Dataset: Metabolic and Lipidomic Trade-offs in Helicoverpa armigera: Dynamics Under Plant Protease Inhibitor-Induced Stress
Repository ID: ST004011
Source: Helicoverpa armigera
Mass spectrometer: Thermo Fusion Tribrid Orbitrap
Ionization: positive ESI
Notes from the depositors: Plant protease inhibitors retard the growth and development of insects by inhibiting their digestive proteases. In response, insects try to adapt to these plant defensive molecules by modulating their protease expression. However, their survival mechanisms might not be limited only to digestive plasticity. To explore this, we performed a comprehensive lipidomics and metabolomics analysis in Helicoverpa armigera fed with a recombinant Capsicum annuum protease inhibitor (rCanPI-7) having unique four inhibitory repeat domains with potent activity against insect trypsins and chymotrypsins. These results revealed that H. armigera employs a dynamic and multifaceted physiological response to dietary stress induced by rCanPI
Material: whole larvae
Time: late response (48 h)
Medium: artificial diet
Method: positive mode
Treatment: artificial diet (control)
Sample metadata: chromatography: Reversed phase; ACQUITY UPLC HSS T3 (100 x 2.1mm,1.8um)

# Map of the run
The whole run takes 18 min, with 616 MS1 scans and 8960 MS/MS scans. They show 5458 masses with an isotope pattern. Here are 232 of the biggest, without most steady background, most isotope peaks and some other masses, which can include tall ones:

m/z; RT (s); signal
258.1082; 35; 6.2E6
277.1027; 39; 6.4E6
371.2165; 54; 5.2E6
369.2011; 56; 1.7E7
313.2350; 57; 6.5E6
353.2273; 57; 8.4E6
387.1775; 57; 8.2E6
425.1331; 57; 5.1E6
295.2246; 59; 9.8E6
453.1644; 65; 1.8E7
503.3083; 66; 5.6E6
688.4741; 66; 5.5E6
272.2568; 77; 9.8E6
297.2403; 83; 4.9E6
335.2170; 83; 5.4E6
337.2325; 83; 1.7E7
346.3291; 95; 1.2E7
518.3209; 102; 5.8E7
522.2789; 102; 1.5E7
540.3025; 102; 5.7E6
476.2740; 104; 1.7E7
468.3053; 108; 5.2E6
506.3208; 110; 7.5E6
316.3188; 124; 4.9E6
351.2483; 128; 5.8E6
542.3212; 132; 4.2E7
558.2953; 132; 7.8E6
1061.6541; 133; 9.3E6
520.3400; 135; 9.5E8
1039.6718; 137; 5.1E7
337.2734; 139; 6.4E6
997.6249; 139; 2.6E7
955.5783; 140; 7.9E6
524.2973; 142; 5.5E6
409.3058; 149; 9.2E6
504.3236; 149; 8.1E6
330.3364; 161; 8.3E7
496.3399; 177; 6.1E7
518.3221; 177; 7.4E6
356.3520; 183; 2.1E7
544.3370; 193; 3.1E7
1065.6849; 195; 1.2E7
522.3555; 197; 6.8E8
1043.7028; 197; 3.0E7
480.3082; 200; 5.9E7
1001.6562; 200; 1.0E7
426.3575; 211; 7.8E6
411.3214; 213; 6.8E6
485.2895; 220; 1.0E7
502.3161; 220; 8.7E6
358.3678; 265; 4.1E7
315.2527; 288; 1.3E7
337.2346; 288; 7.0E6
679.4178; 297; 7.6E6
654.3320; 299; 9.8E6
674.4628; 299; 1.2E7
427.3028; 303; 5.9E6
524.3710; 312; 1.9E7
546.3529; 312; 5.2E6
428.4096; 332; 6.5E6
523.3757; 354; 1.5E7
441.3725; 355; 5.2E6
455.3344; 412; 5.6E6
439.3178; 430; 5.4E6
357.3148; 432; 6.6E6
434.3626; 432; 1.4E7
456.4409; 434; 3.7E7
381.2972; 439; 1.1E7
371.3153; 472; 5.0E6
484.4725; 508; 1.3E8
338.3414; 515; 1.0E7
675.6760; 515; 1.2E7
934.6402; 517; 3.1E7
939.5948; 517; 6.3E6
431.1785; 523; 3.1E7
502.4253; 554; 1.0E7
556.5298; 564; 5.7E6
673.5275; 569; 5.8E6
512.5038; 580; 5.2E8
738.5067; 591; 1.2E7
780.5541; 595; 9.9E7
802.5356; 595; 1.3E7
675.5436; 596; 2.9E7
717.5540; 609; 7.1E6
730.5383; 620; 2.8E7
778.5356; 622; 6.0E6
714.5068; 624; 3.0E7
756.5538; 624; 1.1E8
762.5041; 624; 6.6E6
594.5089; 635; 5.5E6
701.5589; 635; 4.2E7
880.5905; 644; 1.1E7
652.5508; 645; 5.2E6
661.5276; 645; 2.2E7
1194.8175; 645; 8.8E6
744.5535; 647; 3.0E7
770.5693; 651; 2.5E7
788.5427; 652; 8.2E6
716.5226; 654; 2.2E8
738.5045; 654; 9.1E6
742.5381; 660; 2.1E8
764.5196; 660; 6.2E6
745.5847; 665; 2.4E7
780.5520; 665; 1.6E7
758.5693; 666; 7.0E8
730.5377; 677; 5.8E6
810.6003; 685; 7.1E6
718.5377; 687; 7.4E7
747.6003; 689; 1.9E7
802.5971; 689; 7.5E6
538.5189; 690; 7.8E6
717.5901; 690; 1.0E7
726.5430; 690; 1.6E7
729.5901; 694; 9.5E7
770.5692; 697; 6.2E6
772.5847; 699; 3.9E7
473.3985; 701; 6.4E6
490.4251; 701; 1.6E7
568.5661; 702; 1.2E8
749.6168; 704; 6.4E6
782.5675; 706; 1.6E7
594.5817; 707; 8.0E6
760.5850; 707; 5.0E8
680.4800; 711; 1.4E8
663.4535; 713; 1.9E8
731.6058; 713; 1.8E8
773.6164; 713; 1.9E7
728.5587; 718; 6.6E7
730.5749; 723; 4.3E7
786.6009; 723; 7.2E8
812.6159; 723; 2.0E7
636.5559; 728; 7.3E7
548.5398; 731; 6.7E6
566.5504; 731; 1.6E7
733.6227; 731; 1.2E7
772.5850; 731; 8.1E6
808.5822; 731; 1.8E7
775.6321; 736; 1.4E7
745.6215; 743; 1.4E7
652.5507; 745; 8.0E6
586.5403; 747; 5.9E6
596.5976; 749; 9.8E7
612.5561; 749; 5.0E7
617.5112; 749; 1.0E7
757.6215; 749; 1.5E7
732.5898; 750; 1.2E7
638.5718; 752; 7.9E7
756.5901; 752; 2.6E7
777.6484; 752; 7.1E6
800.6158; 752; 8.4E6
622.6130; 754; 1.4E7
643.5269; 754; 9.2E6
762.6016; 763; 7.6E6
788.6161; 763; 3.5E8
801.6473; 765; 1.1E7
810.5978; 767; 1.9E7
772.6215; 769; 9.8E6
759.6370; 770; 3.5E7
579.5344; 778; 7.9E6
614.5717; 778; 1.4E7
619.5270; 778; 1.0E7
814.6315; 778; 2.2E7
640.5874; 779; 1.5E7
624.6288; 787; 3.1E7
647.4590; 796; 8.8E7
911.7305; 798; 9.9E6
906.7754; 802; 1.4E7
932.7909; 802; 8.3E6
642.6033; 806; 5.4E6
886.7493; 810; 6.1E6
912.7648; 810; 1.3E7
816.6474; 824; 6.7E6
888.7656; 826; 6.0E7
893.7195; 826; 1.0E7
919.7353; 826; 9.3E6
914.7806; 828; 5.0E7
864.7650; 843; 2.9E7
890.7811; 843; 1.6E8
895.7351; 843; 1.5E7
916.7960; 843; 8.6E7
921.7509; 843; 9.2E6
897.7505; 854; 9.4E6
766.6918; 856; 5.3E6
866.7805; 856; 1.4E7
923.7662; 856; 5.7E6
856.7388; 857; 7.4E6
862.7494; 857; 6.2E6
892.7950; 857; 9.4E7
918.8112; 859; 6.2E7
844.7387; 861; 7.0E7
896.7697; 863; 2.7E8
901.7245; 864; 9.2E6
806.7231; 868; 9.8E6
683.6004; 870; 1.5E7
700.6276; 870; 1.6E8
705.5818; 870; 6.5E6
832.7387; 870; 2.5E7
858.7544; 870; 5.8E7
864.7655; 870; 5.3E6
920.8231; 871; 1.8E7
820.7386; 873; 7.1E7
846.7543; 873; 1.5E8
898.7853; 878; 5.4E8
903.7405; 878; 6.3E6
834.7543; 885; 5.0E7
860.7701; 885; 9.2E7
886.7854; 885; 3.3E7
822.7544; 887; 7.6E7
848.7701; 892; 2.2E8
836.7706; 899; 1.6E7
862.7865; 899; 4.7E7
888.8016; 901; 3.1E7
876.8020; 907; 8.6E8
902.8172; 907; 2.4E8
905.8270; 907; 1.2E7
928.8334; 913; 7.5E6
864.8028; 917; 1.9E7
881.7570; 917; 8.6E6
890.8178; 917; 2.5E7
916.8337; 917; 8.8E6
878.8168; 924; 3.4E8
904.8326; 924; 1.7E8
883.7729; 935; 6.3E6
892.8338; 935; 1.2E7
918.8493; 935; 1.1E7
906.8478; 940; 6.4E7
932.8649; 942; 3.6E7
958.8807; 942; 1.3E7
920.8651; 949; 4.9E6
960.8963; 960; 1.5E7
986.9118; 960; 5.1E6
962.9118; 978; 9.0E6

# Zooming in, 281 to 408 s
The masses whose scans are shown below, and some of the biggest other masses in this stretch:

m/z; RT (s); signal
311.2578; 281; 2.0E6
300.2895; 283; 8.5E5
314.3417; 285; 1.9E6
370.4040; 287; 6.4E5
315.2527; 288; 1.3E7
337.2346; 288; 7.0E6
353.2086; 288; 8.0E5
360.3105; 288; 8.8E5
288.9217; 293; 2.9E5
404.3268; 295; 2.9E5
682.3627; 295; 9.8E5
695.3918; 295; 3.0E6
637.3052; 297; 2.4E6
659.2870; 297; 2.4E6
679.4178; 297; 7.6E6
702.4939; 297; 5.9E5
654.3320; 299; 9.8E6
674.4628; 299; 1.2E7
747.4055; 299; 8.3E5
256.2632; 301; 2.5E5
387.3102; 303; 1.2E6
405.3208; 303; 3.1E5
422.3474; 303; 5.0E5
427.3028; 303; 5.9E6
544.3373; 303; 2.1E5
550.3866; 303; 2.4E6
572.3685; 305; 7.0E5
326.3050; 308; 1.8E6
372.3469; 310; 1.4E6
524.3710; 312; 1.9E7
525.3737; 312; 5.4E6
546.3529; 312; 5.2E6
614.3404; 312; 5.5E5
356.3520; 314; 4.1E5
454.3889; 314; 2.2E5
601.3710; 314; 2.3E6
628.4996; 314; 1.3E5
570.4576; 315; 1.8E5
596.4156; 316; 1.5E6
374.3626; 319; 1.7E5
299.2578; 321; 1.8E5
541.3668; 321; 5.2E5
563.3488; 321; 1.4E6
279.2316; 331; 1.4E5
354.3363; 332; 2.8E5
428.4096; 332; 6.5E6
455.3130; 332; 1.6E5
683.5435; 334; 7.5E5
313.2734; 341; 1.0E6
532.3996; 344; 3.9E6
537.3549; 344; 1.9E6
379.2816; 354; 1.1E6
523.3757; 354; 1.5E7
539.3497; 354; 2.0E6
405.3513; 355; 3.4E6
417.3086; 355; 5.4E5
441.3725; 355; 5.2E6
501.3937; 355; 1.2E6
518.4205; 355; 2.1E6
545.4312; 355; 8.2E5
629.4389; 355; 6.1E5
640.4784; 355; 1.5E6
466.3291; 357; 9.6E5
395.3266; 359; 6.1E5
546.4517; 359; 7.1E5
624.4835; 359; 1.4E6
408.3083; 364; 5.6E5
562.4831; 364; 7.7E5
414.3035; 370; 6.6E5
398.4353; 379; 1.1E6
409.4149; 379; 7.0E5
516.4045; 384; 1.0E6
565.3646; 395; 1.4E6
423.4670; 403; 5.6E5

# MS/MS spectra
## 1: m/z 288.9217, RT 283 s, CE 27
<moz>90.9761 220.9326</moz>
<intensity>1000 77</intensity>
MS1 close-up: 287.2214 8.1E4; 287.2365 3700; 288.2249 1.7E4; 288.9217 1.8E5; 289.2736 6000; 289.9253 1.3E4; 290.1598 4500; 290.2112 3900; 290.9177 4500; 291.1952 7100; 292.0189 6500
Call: Likely inorganic or metal-containing ion.

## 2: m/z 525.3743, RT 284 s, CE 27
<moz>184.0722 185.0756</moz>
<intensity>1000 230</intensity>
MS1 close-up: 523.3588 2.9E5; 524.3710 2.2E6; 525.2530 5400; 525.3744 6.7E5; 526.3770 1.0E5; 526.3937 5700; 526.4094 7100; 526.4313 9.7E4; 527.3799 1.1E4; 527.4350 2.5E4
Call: Ion formula C26H55NO7P+; adduct and structure open. Class: Glycerophospholipids. What was isolated is the M+1 isotope of that ion.

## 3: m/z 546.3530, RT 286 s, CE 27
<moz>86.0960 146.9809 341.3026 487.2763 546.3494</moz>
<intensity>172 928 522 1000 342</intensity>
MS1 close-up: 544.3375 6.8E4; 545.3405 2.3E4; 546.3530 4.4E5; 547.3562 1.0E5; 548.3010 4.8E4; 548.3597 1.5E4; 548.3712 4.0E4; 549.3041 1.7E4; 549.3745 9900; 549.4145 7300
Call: Probably LPC 18:0, C26H54NO7P, as [M+Na]+.
Assigned peaks: 86.0960 C5H12N+; 146.9809 C2H5NaO4P+; 341.3026 C21H41O3+; 487.2763 C23H45NaO7P+; 546.3494 precursor

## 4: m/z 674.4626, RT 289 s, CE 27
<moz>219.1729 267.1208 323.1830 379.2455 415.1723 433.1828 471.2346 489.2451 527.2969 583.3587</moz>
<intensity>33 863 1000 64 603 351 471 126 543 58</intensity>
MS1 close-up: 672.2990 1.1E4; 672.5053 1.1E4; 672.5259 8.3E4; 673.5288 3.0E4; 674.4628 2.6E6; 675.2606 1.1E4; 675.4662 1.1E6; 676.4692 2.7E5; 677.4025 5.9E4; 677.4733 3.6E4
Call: [M+NH4]+ of C39H60O8, probably CC(C)(C)c1cc(CCC(=O)OCC(CO)(CO)COC(=O)CCc2cc(C(C)(C)C)c(O)c(C(C)(C)C)c2)cc(C(C)(C)C)c1O. Class: Benzene and substituted derivatives.
Ranked candidates for C39H60O8 [M+NH4]+: CC(C)(C)c1cc(CCC(=O)OCC(CO)(CO)COC(=O)CCc2cc(C(C)(C)C)c(O)c(C(C)(C)C)c2)cc(C(C)(C)C)c1O: 0.76; not listed: 0.24
Assigned peaks: 267.1208 C14H19O5+; 323.1830 C18H27O5+; 379.2455 C22H35O5+; 433.1828 C23H29O8+; 489.2451 C27H37O8+

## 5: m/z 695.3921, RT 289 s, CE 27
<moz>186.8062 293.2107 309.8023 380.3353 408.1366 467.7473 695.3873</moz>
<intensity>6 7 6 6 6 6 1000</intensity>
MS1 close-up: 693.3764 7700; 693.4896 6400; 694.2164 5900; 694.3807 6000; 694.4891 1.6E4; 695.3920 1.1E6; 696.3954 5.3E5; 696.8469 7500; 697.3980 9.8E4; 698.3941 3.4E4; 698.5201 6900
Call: Comes out with scan 4, and together they fit one molecule, C39H60O8, as [M+NH4]+ there and [M+K]+ here. That would make the ion C39H60KO8+.

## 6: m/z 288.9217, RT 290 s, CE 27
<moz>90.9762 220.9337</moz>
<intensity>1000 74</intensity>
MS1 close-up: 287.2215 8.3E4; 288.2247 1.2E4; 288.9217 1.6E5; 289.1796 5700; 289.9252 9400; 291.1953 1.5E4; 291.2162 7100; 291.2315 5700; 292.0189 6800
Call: Likely inorganic or metal-containing ion.

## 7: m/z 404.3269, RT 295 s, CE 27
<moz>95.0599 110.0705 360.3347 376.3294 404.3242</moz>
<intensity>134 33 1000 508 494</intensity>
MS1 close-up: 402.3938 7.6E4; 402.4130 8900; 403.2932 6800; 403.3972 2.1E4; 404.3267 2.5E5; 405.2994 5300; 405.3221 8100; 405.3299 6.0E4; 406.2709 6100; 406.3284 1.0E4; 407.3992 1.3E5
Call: Ion formula C24H42N3O2+; adduct and structure open.
Assigned peaks: 95.0599 C5H7N2+; 360.3347 C23H42N3+; 376.3294 C23H42N3O+; 404.3242 precursor

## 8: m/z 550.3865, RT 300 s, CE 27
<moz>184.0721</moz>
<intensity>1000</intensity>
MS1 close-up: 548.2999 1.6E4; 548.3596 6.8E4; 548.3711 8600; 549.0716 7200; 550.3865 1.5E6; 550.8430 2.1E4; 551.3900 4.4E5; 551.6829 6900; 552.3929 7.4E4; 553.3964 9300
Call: Ion formula C28H57NO7P+; adduct and structure open. Class: Glycerophospholipids.
Assigned peaks: 184.0721 C5H15NO4P+

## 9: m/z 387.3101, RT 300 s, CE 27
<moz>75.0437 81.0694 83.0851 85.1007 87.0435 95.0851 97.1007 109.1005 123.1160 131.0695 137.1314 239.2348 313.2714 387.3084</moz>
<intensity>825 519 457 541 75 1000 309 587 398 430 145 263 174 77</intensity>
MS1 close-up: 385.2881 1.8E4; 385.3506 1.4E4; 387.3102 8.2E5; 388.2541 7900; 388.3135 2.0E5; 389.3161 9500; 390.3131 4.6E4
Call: Ion formula C22H43O5+; adduct and structure open.
Assigned peaks: 75.0437 C3H7O2+; 81.0694 C6H9+; 83.0851 C6H11+; 85.1007 C6H13+; 87.0435 C4H7O2+; 95.0851 C7H11+; 97.1007 C7H13+; 109.1005 C8H13+; 123.1160 C9H15+; 131.0695 C6H11O3+; 137.1314 C10H17+; 239.2348 C16H31O+; 313.2714 C19H37O3+; 387.3084 precursor

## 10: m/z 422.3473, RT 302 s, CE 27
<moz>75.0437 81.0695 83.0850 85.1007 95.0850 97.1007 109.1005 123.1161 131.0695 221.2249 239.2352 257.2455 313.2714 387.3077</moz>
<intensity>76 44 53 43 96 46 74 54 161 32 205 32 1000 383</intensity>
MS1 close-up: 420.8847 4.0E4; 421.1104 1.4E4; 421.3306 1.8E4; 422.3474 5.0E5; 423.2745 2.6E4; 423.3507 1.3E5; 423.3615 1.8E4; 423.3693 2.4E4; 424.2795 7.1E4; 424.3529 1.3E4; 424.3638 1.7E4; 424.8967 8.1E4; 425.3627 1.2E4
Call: Ion C22H48NO6+, likely [M+NH4]+ of C22H44O6; structure open. Class: Glycerolipids.
Ranked candidates for C22H44O6 [M+NH4]+: [3-(2,3-dihydroxypropoxy)-2-hydroxypropyl] hexadecanoate, CCCCCCCCCCCCCCCC(=O)OCC(O)COCC(O)CO: 0.44; CC(C)CCCCCCCCCCCCC(=O)OCC(O)COCC(O)CO: 0.05; [2-(2,3-dihydroxypropoxy)-3-hydroxypropyl] hexadecanoate, CCCCCCCCCCCCCCCC(=O)OCC(CO)OCC(O)CO: 0.04; CCCCCCCCCCCCCCCC(=O)OC(CO)COCC(O)CO (in silico): 0.03; not listed: 0.44
Assigned peaks: 75.0437 C3H7O2+; 81.0695 C6H9+; 83.0850 C6H11+; 85.1007 C6H13+; 95.0850 C7H11+; 97.1007 C7H13+; 109.1005 C8H13+; 123.1161 C9H15+; 131.0695 C6H11O3+; 313.2714 C19H37O3+; 387.3077 C22H43O5+

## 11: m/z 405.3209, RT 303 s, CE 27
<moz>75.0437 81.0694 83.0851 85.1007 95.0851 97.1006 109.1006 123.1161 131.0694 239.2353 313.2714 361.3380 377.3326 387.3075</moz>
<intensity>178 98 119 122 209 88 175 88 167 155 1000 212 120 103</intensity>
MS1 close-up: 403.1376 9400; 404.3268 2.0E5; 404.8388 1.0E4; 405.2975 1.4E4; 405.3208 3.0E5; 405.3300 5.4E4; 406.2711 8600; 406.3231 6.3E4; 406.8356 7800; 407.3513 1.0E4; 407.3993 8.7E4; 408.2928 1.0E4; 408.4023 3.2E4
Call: Comes out with scan 10, and the two masses fit one molecule, C22H44O6, as [M+NH4]+ there and [M+H]+ here. [M+H]+ of C22H44O6; a weak lead is [3-(2,3-dihydroxypropoxy)-2-hydroxypropyl] hexadecanoate, CCCCCCCCCCCCCCCC(=O)OCC(O)COCC(O)CO or something close to it. Class: Glycerolipids.
Ranked candidates for C22H44O6 [M+H]+: [3-(2,3-dihydroxypropoxy)-2-hydroxypropyl] hexadecanoate, CCCCCCCCCCCCCCCC(=O)OCC(O)COCC(O)CO: 0.29; CCCCCCCCCCCCCCCC(=O)OC(CO)COCC(O)CO (in silico): 0.03; not listed: 0.68
Assigned peaks: 75.0437 C3H7O2+; 81.0694 C6H9+; 83.0851 C6H11+; 85.1007 C6H13+; 95.0851 C7H11+; 97.1006 C7H13+; 109.1006 C8H13+; 123.1161 C9H15+; 131.0694 C6H11O3+; 239.2353 C16H31O+; 313.2714 C19H37O3+; 387.3075 C22H43O5+

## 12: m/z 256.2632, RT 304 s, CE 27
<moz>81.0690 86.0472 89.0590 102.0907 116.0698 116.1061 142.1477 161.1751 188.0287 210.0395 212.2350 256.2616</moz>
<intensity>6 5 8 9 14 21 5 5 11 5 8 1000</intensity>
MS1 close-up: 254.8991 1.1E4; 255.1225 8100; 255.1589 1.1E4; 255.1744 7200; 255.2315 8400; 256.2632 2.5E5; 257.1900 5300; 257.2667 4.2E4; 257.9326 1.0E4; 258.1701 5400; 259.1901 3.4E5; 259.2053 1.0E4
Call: Ion formula C16H34NO+; adduct and structure open.

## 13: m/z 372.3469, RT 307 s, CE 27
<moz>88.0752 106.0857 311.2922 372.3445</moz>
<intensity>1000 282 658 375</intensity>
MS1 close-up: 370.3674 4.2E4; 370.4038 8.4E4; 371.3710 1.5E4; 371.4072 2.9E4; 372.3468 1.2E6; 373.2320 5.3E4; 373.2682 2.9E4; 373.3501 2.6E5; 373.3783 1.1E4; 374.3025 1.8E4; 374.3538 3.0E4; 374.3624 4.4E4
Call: Ion C22H46NO3+, likely [M+H]+ of C22H45NO3; structure open. Class: Fatty Acyls.
Ranked candidates for C22H45NO3 [M+H]+: N,N-bis(2-hydroxyethyl)octadecanamide, CCCCCCCCCCCCCCCCCC(=O)N(CCO)CCO: 0.28; 2-(2-hydroxyethylamino)ethyl octadecanoate, CCCCCCCCCCCCCCCCCC(=O)OCCNCCO: 0.24; not listed: 0.48
Assigned peaks: 88.0752 C4H10NO+; 106.0857 C4H12NO2+; 311.2922 C20H39O2+; 372.3445 precursor

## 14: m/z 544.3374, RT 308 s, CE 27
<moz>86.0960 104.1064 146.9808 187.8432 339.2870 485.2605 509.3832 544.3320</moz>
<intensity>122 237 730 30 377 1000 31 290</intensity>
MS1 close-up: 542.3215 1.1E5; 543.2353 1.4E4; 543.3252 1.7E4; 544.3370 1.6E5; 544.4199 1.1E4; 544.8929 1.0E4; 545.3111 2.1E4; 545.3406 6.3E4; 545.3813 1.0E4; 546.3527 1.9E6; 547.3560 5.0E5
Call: Ion C26H52NNaO7P+, likely [M+Na]+ of C26H52NO7P; structure open. Class: Glycerophospholipids.
Assigned peaks: 86.0960 C5H12N+; 104.1064 C5H14NO+; 146.9808 C2H5NaO4P+; 339.2870 C21H39O3+; 485.2605 C23H43NaO7P+; 544.3320 precursor

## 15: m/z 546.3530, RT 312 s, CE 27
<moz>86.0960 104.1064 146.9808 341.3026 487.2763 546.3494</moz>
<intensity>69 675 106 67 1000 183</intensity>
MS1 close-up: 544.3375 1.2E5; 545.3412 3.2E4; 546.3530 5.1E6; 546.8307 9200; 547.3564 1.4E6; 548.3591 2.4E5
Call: [M+Na]+ of LPC 18:0, C26H54NO7P; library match, given at the level the spectrum supports. Compound class: lysophosphatidylcholine.
Assigned peaks: 104.1064 C5H14NO+; 146.9808 C2H5NaO4P+; 341.3026 C21H41O3+; 487.2763 C23H45NaO7P+; 546.3494 precursor

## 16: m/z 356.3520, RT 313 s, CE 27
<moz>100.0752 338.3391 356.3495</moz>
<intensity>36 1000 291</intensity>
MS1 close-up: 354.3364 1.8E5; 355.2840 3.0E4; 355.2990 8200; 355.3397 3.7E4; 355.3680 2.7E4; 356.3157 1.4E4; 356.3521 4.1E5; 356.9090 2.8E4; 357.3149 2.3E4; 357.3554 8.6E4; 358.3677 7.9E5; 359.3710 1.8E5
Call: Ion formula C22H46NO2+; adduct and structure open.
Assigned peaks: 338.3391 C22H44NO+; 356.3495 precursor

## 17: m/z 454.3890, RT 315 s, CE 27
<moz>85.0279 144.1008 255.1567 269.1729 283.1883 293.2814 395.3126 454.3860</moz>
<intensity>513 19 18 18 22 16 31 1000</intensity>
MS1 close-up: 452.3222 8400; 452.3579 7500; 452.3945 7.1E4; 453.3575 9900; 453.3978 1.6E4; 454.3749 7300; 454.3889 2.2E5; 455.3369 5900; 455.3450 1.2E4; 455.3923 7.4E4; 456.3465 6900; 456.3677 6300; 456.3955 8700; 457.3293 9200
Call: Fragments are those of a acylcarnitine. Mass fits CAR 20:1, C27H51NO4, as [M+H]+. Double-bond position and branching are not determined.
Assigned peaks: 85.0279 C4H5O2+; 283.1883 C16H27O4+; 395.3126 C24H43O4+; 454.3860 precursor

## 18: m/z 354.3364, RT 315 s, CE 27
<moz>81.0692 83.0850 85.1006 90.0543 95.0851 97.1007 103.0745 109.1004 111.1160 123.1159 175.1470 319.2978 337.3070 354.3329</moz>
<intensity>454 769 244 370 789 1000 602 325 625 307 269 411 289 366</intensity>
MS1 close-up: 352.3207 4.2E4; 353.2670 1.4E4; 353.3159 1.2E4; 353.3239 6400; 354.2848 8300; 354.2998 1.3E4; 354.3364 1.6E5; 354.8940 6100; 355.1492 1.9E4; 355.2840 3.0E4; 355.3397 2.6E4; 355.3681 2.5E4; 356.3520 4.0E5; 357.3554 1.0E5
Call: Ion formula C22H44NO2+; adduct and structure open.
Assigned peaks: 81.0692 C6H9+; 83.0850 C6H11+; 85.1006 C6H13+; 90.0543 C3H8NO2+; 95.0851 C7H11+; 97.1007 C7H13+; 103.0745 C5H11O2+; 109.1004 C8H13+; 111.1160 C8H15+; 123.1159 C9H15+; 175.1470 C13H19+; 319.2978 C22H39O+; 337.3070 C22H41O2+; 354.3329 precursor

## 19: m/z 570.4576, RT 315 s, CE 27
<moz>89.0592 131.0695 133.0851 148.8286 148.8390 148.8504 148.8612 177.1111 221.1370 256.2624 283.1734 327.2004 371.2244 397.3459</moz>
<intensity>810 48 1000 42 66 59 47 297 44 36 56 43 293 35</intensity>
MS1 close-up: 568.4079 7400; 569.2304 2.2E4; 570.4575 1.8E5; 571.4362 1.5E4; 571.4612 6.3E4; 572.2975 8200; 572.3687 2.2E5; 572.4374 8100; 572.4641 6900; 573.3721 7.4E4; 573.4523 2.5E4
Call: Ion C29H64NO9+, likely [M+NH4]+ of C29H60O9; structure open. Class: Organooxygen compounds.
Ranked candidates for C29H60O9 [M+NH4]+: CCCCCCCCCCCC(C)OCCOCCOCCOCCOCCOCCOCCOCCO: 0.26; CCCCCCCCCCCCCOCCOCCOCCOCCOCCOCCOCCOCCO: 0.14; CCCCCCCCCCC(CC)OCCOCCOCCOCCOCCOCCOCCOCCO (in silico): 0.04; CCCCCCC(CCCCCC)OCCOCCOCCOCCOCCOCCOCCOCCO (in silico): 0.03; not listed: 0.53
Assigned peaks: 89.0592 C4H9O2+; 131.0695 C6H11O3+; 133.0851 C6H13O3+; 177.1111 C8H17O4+; 221.1370 C10H21O5+; 283.1734 C12H27O7+; 327.2004 C14H31O8+; 371.2244 C16H35O9+

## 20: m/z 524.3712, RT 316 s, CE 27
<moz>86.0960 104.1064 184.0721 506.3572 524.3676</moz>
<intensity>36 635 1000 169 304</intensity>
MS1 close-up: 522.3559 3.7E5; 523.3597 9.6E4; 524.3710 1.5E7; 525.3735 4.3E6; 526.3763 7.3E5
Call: This mass peaks at the same time as that of scan 3, and the two masses fit one molecule, C26H54NO7P, as [M+Na]+ there and [M+H]+ here. Fragments are those of a lysophosphatidylcholine. Mass fits LPC 18:0, C26H54NO7P, as [M+H]+.
Assigned peaks: 104.1064 C5H14NO+; 184.0721 C5H15NO4P+; 506.3572 C26H53NO6P+; 524.3676 precursor

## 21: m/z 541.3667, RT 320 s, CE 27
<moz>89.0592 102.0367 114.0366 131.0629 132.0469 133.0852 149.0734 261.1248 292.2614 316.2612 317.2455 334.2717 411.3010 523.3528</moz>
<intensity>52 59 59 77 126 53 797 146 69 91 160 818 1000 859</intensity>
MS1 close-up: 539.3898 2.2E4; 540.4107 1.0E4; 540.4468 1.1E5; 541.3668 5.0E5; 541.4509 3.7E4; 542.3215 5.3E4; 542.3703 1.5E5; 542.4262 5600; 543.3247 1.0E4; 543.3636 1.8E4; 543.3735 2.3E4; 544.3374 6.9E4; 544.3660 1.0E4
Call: Ion C29H53N2O5S+, likely [M+H]+ of C29H52N2O5S; structure open. Class: Fatty Acyls.
Ranked candidates for C29H52N2O5S [M+H]+: CCCCCC=CCC=CCCCCCCCC(=O)SCCNC(=O)CCNC(=O)C(O)C(C)(C)CO (in silico): 0.20; not listed: 0.80
Assigned peaks: 102.0367 C4H8NS+; 114.0366 C5H8NS+; 131.0629 C5H11N2S+; 132.0469 C5H10NOS+; 149.0734 C5H13N2OS+; 292.2614 C19H34NO+; 316.2612 C21H34NO+; 317.2455 C21H33O2+; 334.2717 C21H36NO2+; 411.3010 C23H43N2O2S+; 523.3528 C29H51N2O4S+

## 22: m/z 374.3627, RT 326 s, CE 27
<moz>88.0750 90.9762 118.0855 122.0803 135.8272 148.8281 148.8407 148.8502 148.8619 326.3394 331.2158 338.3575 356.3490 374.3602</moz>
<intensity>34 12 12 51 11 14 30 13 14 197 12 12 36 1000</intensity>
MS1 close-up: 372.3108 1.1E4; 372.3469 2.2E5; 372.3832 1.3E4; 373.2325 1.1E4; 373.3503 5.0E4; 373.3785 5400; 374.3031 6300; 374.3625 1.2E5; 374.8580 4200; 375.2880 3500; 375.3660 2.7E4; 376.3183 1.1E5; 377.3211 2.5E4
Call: Ion formula C22H48NO3+; adduct and structure open. Another ion of the same compound would help confirm this.
Assigned peaks: 88.0750 C4H10NO+; 118.0855 C5H12NO2+; 122.0803 C4H12NO3+; 326.3394 C21H44NO+; 356.3490 C22H46NO2+; 374.3602 precursor

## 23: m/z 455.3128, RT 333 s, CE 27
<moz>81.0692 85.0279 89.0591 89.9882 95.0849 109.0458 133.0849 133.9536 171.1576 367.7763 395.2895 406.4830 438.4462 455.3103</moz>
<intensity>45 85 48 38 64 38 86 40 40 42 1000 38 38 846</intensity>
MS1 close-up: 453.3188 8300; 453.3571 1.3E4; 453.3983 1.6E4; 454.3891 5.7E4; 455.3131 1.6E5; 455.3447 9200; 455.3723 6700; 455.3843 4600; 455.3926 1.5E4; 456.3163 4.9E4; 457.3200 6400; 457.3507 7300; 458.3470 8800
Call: Ion C27H44NaO4+, likely [M+Na]+ of C27H44O4; structure open. A better scan would help confirm this.
Assigned peaks: 81.0692 C6H9+; 85.0279 C4H5O2+; 95.0849 C7H11+; 395.2895 C25H40NaO2+; 455.3103 precursor

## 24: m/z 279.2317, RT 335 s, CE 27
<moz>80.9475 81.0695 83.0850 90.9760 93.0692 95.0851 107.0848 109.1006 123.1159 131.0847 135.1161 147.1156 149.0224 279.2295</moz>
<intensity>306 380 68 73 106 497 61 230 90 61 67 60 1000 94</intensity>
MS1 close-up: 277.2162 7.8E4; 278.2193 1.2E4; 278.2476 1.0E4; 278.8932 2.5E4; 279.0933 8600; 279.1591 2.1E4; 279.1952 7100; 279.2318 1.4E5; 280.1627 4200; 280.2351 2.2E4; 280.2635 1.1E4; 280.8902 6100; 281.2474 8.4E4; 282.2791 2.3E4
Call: Ion formula C18H31O2+; adduct and structure open.

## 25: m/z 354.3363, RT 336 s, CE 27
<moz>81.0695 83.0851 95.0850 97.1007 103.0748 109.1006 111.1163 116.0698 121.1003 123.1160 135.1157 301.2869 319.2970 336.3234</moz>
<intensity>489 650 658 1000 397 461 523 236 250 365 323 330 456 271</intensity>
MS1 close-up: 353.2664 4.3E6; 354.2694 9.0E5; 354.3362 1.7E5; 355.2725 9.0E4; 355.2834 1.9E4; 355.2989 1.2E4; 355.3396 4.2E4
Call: Ion C22H44NO2+, likely [M+H]+ of C22H43NO2; structure open. The spectrum may be mixed.
Assigned peaks: 81.0695 C6H9+; 83.0851 C6H11+; 95.0850 C7H11+; 97.1007 C7H13+; 103.0748 C5H11O2+; 109.1006 C8H13+; 111.1163 C8H15+; 116.0698 C5H10NO2+; 121.1003 C9H13+; 123.1160 C9H15+; 135.1157 C10H15+; 301.2869 C22H37+; 319.2970 C22H39O+; 336.3234 C22H42NO+

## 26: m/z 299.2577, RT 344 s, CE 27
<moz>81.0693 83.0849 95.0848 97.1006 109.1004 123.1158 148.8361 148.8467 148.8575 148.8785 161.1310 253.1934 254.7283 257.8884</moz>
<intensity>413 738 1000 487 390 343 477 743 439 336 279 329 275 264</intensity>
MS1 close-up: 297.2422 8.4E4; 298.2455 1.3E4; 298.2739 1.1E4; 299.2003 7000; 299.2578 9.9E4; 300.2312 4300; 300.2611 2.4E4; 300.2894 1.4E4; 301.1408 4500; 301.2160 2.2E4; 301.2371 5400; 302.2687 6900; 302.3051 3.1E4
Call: Ion formula C18H35O3+; adduct and structure open.
Ranked candidates for C18H34O3 [M+H]+: methyl 2-tetradecyloxirane-2-carboxylate, CCCCCCCCCCCCCCC1(C(=O)OC)CO1: 0.22; 12-Oxooctadecanoic acid, CCCCCCC(=O)CCCCCCCCCCC(=O)O: 0.04; not listed: 0.74
Assigned peaks: 81.0693 C6H9+; 83.0849 C6H11+; 95.0848 C7H11+; 97.1006 C7H13+; 109.1004 C8H13+; 123.1158 C9H15+; 161.1310 C12H17+

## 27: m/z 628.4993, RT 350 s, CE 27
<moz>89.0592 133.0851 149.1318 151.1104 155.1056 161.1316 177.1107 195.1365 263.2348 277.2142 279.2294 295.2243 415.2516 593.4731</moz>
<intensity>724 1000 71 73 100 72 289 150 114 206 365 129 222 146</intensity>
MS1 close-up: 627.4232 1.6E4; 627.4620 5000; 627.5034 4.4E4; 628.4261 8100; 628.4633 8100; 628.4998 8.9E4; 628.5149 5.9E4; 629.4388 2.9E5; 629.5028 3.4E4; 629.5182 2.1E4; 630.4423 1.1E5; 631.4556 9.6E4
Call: Ion C32H70NO10+, likely [M+NH4]+ of C32H66O10; structure open.
Ranked candidates for C32H66O10 [M+NH4]+: CCCCCCCCCCCCCCOCCOCCOCCOCCOCCOCCOCCOCCOCCO: 0.35; not listed: 0.65
Assigned peaks: 89.0592 C4H9O2+; 133.0851 C6H13O3+; 149.1318 C11H17+; 151.1104 C10H15O+; 155.1056 C9H15O2+; 161.1316 C12H17+; 177.1107 C8H17O4+; 195.1365 C12H19O2+; 263.2348 C18H31O+; 277.2142 C18H29O2+; 279.2294 C18H31O2+; 295.2243 C18H31O3+; 415.2516 C18H39O10+

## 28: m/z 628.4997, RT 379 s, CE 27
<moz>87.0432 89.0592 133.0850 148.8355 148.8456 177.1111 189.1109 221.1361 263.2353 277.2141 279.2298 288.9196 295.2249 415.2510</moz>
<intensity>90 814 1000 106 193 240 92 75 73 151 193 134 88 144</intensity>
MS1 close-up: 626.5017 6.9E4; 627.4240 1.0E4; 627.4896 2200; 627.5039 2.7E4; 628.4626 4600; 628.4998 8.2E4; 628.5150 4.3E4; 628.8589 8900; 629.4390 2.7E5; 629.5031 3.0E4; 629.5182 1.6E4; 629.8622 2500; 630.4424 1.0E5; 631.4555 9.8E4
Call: Ion C32H70NO10+, likely [M+NH4]+ of C32H66O10; structure open.
Ranked candidates for C32H66O10 [M+NH4]+: CCCCCCCCCCCCCCOCCOCCOCCOCCOCCOCCOCCOCCOCCO: 0.38; not listed: 0.62
Assigned peaks: 87.0432 C4H7O2+; 89.0592 C4H9O2+; 133.0850 C6H13O3+; 177.1111 C8H17O4+; 189.1109 C9H17O4+; 221.1361 C10H21O5+; 263.2353 C18H31O+; 277.2141 C18H29O2+; 279.2298 C18H31O2+; 295.2249 C18H31O3+; 415.2510 C18H39O10+

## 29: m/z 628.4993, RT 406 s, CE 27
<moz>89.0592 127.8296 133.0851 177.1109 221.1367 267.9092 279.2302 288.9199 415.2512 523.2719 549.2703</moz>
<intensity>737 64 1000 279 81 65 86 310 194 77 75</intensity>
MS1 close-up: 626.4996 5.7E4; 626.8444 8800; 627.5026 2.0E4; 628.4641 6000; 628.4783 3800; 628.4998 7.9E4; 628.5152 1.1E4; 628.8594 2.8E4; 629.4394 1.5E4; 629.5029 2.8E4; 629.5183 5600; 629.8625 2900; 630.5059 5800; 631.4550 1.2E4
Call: [M+NH4]+ of C32H66O10; a weak lead is CCCCCCCCCCCCCCOCCOCCOCCOCCOCCOCCOCCOCCOCCO or something close to it. Class: Organooxygen compounds.
Assigned peaks: 89.0592 C4H9O2+; 133.0851 C6H13O3+; 177.1109 C8H17O4+; 221.1367 C10H21O5+; 279.2302 C18H31O2+; 415.2512 C18H39O10+

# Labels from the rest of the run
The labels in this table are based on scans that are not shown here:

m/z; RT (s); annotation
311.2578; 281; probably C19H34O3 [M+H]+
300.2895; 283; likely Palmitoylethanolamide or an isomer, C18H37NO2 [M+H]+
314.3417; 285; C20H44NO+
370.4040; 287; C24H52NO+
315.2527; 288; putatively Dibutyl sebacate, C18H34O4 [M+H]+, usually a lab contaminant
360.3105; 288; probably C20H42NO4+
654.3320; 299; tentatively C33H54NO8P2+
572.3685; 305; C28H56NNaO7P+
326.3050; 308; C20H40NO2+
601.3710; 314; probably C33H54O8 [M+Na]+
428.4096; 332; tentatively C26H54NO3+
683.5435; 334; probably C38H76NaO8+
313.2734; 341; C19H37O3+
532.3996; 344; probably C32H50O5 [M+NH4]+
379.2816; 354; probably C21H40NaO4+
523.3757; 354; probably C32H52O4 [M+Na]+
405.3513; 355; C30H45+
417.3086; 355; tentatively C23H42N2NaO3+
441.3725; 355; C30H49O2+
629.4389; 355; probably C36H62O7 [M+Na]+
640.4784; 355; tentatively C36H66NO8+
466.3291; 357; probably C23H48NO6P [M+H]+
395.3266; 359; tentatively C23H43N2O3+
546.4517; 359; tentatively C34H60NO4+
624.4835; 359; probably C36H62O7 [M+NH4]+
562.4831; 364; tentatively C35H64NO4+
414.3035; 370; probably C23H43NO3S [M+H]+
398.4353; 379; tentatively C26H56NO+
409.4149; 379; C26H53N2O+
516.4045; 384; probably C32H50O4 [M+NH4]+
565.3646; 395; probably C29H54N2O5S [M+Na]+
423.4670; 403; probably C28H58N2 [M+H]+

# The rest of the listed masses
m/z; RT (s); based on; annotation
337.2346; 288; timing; probably [M+Na]+ of the molecule that gives 315.2527 (putatively Dibutyl sebacate), usually a lab contaminant
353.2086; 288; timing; probably [M+K]+ of the molecule that gives 315.2527 (putatively Dibutyl sebacate), usually a lab contaminant
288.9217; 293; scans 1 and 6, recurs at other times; probably an inorganic or metal-containing ion (perhaps background, or a peak's tail)
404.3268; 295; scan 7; C24H42N3O2+
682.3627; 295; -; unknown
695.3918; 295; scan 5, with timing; probably [M+K]+ of the molecule that gives 674.4628 (C39H60O8), usually a lab contaminant
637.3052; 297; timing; probably [M+H]+ of the molecule that gives 654.3320 (tentatively C33H50O8P2)
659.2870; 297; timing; probably [M+Na]+ of the molecule that gives 654.3320 (tentatively C33H50O8P2)
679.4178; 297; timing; probably [M+Na]+ of the molecule that gives 674.4628 (C39H60O8), usually a lab contaminant
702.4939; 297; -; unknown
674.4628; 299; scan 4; likely CC(C)(C)c1cc(CCC(=O)OCC(CO)(CO)COC(=O)CCc2cc(C(C)(C)C)c(O)c(C(C)(C)C)c2)cc(C(C)(C)C)c1O, C39H60O8 [M+NH4]+, usually a lab contaminant
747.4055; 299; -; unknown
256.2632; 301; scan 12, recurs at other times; probably C16H34NO+ (perhaps background, or a peak's tail)
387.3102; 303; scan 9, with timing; probably [M+H-H2O]+ of the molecule that gives 405.3208 (C22H44O6), usually a lab contaminant
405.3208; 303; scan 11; tentatively [3-(2,3-dihydroxypropoxy)-2-hydroxypropyl] hexadecanoate or an isomer, C22H44O6 [M+H]+, usually a lab contaminant
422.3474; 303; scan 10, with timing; probably [M+NH4]+ of the molecule that gives 405.3208 (C22H44O6), usually a lab contaminant
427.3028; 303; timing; probably [M+Na]+ of the molecule that gives 405.3208 (C22H44O6), usually a lab contaminant
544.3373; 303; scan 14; probably C26H52NO7P [M+Na]+
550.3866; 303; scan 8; C28H57NO7P+
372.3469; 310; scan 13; probably C22H45NO3 [M+H]+
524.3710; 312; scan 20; LPC 18:0, C26H54NO7P [M+H]+
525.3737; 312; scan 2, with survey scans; probably an isotope peak of 524.3710
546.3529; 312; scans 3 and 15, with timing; probably [M+Na]+ of the molecule that gives 524.3710 (LPC 18:0)
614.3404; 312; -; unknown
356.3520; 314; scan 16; C22H46NO2+
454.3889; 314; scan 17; CAR 20:1, C27H51NO4 [M+H]+
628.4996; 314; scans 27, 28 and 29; tentatively CCCCCCCCCCCCCCOCCOCCOCCOCCOCCOCCOCCOCCOCCO or an isomer, C32H66O10 [M+NH4]+, usually a lab contaminant
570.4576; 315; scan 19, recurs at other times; probably C29H60O9 [M+NH4]+ (perhaps background, or a peak's tail)
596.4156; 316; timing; probably [M+NH4]+ of the molecule that gives 601.3710 (C33H54O8)
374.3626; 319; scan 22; probably C22H48NO3+
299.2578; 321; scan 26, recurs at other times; C18H35O3+ (perhaps background, or a peak's tail)
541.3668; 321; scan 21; probably C29H52N2O5S [M+H]+
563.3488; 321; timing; probably [M+Na]+ of the molecule that gives 541.3668 (C29H52N2O5S)
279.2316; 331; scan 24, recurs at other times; probably C18H31O2+ (perhaps background, or a peak's tail)
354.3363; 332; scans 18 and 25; probably C22H43NO2 [M+H]+ (the spectrum may be mixed)
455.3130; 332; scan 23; probably C27H44O4 [M+Na]+
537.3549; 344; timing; probably [M+Na]+ of the molecule that gives 532.3996 (C32H50O5)
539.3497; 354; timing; probably [M+K]+ of the molecule that gives 523.3757 (C32H52O4)
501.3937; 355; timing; probably [M+H]+ of the molecule that gives 523.3757 (C32H52O4)
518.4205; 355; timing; probably [M+NH4]+ of the molecule that gives 523.3757 (C32H52O4)
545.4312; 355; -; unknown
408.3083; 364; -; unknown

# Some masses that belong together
- At 288 s, 3 masses probably come from one molecule, putatively Dibutyl sebacate (C18H34O4), usually a lab contaminant: 315.2527 [M+H]+, 337.2346 [M+Na]+ and 353.2086 [M+K]+.
- At 299 s, 3 masses probably come from one molecule, likely CC(C)(C)c1cc(CCC(=O)OCC(CO)(CO)COC(=O)CCc2cc(C(C)(C)C)c(O)c(C(C)(C)C)c2)cc(C(C)(C)C)c1O (C39H60O8), usually a lab contaminant: 674.4628 [M+NH4]+, 679.4178 [M+Na]+ and 695.3918 [M+K]+.
- At 299 s, 3 masses probably come from one molecule, C33H50O8P2: 654.3320 [M+NH4]+, 637.3052 [M+H]+ and 659.2870 [M+Na]+.
- At 303 s, 4 masses probably come from one molecule, tentatively [3-(2,3-dihydroxypropoxy)-2-hydroxypropyl] hexadecanoate or an isomer (C22H44O6), usually a lab contaminant: 405.3208 [M+H]+, 427.3028 [M+Na]+, 422.3474 [M+NH4]+ and 387.3102 [M+H-H2O]+.
- At 312 s, 2 masses probably come from one molecule, LPC 18:0 (C26H54NO7P): 524.3710 [M+H]+ and 546.3529 [M+Na]+.
- At 314 s, 2 masses probably come from one molecule, C33H54O8: 601.3710 [M+Na]+ and 596.4156 [M+NH4]+.
- At 321 s, 2 masses probably come from one molecule, C29H52N2O5S: 541.3668 [M+H]+ and 563.3488 [M+Na]+.
- At 344 s, 2 masses probably come from one molecule, C32H50O5: 532.3996 [M+NH4]+ and 537.3549 [M+Na]+.
- At 354 s, 4 masses probably come from one molecule, C32H52O4: 523.3757 [M+Na]+, 501.3937 [M+H]+, 518.4205 [M+NH4]+ and 539.3497 [M+K]+.